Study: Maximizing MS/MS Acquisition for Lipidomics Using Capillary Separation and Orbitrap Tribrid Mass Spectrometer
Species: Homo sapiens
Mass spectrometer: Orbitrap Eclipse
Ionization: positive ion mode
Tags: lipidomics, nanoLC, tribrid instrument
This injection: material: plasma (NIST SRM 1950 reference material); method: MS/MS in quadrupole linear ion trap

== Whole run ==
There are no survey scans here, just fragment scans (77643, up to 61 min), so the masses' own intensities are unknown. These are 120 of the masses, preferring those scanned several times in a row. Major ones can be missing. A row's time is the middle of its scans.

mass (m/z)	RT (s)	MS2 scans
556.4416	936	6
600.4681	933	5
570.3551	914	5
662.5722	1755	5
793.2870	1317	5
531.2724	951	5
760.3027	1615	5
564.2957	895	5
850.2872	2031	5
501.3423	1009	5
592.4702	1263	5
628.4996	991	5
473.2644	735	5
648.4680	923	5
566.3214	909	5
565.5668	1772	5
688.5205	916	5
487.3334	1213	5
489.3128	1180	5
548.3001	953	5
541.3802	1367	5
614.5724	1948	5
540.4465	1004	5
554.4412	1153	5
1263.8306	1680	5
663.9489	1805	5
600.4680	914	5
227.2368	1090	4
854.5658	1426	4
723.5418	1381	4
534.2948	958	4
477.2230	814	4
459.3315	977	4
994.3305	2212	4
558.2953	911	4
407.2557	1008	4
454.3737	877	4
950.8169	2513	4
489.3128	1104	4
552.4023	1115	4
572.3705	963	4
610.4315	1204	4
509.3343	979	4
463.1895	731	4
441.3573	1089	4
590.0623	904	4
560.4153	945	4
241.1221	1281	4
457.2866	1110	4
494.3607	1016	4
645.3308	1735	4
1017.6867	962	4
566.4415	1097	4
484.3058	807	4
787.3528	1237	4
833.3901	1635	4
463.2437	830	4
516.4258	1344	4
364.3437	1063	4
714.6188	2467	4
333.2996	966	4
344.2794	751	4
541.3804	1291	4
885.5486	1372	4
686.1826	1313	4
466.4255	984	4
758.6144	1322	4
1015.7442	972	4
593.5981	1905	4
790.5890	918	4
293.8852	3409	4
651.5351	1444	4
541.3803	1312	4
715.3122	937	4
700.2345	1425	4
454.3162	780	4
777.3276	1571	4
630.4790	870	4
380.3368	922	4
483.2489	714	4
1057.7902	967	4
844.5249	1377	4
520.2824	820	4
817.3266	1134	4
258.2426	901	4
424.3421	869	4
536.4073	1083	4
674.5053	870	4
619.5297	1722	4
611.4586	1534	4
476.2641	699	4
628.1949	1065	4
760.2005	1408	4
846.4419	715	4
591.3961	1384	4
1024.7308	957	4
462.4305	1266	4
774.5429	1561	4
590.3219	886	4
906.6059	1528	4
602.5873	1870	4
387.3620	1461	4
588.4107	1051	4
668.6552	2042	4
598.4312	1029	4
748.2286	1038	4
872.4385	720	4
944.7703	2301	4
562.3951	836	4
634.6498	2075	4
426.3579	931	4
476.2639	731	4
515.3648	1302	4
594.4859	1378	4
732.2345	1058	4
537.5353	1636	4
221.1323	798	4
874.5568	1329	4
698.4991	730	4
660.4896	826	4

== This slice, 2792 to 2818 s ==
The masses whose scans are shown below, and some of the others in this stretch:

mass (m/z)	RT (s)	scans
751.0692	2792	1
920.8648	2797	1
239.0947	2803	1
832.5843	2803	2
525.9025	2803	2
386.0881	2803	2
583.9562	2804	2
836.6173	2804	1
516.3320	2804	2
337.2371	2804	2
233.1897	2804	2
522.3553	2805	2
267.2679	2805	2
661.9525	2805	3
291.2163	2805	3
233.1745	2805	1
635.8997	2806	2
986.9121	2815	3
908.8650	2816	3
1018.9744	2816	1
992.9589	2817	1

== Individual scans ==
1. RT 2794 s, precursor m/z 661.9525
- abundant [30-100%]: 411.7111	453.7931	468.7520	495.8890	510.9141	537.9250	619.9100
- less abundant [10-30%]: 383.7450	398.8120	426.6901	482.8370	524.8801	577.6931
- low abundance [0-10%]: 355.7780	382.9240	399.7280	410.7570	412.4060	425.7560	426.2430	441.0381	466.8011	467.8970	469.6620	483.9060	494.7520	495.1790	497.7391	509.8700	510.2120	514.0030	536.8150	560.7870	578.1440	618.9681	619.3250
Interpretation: Likely inorganic or metal-containing ion.

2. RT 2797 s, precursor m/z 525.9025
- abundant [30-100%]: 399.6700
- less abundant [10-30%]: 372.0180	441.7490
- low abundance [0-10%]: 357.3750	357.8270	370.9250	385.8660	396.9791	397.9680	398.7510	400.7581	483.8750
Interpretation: Likely inorganic or metal-containing ion.

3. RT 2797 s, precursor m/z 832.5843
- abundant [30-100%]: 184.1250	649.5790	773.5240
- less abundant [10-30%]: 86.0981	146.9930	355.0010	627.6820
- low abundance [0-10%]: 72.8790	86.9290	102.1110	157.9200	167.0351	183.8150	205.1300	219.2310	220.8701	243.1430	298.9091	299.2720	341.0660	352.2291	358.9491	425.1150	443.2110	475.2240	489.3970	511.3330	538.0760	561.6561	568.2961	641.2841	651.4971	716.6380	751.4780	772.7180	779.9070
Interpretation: Likely the lipid PC 40:7 (C48H82NO8P, [M+H]+). A better scan would help confirm this.
Peaks: 299.2720 C22H35+; 511.3330 C32H48O3P+; 649.5790 C44H75NO2+•

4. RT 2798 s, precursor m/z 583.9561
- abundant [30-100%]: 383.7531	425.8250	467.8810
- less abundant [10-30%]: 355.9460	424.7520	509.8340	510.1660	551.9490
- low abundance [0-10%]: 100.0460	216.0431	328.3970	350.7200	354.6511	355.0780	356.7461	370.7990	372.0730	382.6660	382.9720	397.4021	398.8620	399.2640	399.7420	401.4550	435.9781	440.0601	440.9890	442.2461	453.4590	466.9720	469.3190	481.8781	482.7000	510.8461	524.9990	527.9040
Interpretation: Likely inorganic or metal-containing ion.

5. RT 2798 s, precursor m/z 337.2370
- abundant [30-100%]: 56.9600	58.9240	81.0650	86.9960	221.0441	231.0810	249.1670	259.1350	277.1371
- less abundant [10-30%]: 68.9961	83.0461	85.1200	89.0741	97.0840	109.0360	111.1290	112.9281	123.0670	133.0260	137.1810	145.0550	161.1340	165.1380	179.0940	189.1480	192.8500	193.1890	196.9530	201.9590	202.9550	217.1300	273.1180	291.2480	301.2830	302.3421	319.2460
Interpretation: Ion formula probably C20H33O4+. Some main peaks are unassigned, so the spectrum may be mixed.

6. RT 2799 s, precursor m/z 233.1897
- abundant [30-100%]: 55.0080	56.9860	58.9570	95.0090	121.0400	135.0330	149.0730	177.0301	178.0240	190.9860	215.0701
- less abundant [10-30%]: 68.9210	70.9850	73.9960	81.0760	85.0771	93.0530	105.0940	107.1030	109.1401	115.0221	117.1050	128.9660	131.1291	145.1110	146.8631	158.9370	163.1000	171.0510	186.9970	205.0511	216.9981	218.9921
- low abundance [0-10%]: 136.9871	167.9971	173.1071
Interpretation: Formula: undetermined. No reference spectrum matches.

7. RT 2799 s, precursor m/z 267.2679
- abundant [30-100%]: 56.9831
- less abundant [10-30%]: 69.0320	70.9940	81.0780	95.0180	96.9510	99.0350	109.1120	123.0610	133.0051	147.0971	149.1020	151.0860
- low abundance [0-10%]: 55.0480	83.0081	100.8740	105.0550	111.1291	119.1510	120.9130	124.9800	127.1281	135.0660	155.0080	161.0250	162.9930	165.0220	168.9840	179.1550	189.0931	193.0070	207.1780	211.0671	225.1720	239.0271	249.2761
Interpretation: Formula: undetermined. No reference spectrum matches.

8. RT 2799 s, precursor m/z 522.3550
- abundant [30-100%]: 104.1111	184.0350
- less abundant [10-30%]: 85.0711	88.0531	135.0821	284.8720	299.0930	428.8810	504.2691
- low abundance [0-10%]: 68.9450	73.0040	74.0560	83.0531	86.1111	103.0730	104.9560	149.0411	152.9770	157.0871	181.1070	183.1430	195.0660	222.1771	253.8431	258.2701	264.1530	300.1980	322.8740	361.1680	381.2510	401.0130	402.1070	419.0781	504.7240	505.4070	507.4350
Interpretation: Ion formula probably C26H53NO7P+.

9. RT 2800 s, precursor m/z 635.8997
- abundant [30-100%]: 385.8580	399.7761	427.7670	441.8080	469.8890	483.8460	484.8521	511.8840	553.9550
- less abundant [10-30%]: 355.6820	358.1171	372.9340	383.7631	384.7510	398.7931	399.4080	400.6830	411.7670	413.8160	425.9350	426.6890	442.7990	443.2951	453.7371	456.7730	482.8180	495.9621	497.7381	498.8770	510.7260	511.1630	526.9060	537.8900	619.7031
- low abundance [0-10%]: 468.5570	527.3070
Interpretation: Likely inorganic or metal-containing ion.

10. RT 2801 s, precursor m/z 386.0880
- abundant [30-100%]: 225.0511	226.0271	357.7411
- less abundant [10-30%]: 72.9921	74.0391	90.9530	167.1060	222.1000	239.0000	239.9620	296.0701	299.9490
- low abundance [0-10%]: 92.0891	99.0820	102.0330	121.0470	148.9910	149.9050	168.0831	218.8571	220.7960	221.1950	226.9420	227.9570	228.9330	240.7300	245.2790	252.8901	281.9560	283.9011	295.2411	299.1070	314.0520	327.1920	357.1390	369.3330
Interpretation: Formula: undetermined. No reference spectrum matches.

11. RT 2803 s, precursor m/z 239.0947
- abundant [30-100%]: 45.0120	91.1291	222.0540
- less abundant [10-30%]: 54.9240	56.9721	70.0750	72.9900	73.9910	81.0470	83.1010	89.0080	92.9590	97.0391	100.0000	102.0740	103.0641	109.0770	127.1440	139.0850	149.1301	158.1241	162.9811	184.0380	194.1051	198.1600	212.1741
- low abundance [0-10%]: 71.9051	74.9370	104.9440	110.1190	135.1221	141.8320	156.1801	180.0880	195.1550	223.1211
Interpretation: Formula: undetermined. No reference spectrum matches.

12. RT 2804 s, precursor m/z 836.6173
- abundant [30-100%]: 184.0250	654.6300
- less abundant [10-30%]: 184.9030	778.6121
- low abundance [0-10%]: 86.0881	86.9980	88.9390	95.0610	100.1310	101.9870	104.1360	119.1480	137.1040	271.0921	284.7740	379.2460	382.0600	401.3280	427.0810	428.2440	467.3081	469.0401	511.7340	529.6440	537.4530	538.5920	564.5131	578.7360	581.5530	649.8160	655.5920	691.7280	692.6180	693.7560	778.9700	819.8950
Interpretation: Ion formula probably C48H87NO8P+.

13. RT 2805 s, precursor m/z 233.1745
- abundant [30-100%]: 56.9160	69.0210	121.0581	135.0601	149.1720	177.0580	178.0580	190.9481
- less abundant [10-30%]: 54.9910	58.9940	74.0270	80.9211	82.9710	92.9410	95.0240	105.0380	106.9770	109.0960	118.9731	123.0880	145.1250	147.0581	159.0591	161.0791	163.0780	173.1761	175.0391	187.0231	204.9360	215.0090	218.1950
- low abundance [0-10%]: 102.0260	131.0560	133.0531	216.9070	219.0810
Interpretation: Formula: undetermined. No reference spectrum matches.

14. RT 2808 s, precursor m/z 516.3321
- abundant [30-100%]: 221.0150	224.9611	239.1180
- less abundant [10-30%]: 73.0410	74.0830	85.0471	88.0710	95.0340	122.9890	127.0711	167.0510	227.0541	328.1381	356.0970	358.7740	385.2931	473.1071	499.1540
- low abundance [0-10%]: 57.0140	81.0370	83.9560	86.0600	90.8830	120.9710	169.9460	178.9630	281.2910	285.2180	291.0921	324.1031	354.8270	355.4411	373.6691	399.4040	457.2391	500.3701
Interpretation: Ion formula probably C30H46NO6+. A better scan would help confirm this. Some main peaks are unassigned, so the spectrum may be mixed.

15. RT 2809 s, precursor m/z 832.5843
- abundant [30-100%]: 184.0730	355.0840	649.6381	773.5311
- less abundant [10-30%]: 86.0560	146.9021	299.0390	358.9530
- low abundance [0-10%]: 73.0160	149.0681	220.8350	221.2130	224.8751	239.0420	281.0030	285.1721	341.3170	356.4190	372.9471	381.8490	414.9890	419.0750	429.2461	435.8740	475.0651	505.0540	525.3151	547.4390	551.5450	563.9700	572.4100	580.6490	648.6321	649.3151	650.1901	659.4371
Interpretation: [M+H]+ of PC 40:7, C48H82NO8P (rule-based lipid annotation).
Peaks: 184.0730 C5H15NO4P+; 773.5311 C45H76NO7P+•

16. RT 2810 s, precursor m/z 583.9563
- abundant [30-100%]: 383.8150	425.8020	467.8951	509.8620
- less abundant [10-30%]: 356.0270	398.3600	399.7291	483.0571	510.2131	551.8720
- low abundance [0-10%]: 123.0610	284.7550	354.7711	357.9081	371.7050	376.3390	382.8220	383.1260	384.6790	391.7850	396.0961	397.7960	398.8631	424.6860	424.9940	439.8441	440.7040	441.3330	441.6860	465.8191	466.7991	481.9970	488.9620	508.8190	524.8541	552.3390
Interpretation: Likely inorganic or metal-containing ion.

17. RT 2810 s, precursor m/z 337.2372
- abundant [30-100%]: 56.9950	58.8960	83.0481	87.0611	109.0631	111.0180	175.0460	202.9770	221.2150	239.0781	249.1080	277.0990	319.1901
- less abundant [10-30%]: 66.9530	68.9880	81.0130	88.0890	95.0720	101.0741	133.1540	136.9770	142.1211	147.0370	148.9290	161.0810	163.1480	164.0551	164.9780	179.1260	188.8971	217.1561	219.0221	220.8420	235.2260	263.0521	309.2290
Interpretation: Ion formula probably C20H33O4+. Some main peaks are unassigned, so the spectrum may be mixed.

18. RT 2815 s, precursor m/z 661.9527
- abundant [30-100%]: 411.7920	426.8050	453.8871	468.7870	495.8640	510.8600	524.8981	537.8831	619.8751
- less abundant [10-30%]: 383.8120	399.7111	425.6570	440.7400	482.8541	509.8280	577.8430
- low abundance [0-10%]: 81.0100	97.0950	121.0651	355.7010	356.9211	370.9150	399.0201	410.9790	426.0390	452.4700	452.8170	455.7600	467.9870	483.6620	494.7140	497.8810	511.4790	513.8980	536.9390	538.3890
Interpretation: Likely inorganic or metal-containing ion.

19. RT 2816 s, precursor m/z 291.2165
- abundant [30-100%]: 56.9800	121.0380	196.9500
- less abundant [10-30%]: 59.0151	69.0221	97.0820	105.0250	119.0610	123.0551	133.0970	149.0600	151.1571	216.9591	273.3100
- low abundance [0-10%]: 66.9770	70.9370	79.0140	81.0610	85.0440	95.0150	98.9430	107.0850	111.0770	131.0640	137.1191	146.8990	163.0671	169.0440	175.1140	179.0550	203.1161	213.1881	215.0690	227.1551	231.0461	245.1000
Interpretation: Formula: undetermined. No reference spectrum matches.

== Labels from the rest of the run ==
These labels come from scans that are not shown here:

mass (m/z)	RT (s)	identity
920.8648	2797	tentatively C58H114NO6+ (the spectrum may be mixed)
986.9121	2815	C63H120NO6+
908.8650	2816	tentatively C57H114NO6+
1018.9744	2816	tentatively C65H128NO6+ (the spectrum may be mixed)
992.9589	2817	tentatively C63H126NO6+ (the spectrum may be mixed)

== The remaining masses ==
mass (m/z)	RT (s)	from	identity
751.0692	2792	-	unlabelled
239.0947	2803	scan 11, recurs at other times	unlabelled (perhaps background, or a peak's tail)
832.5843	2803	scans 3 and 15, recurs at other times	likely PC 40:7, C48H82NO8P [M+H]+ (perhaps background, or a peak's tail)
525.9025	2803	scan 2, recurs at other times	probably an inorganic or metal-containing ion (perhaps background, or a peak's tail)
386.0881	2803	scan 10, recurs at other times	unlabelled (perhaps background, or a peak's tail)
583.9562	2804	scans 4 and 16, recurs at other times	probably an inorganic or metal-containing ion (perhaps background, or a peak's tail)
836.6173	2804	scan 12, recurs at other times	tentatively C48H87NO8P+ (perhaps background, or a peak's tail)
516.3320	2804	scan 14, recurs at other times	tentatively C30H46NO6+ (the spectrum may be mixed) (perhaps background, or a peak's tail)
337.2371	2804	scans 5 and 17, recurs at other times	tentatively C20H33O4+ (the spectrum may be mixed) (perhaps background, or a peak's tail)
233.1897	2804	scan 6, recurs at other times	unlabelled (perhaps background, or a peak's tail)
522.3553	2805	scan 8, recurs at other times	tentatively C26H53NO7P+ (perhaps background, or a peak's tail)
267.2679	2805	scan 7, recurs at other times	unlabelled (perhaps background, or a peak's tail)
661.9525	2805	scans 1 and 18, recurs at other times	probably an inorganic or metal-containing ion (perhaps background, or a peak's tail)
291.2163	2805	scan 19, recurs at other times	unlabelled (perhaps background, or a peak's tail)
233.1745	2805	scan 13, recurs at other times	unlabelled (perhaps background, or a peak's tail)
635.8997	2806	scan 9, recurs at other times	probably an inorganic or metal-containing ion (perhaps background, or a peak's tail)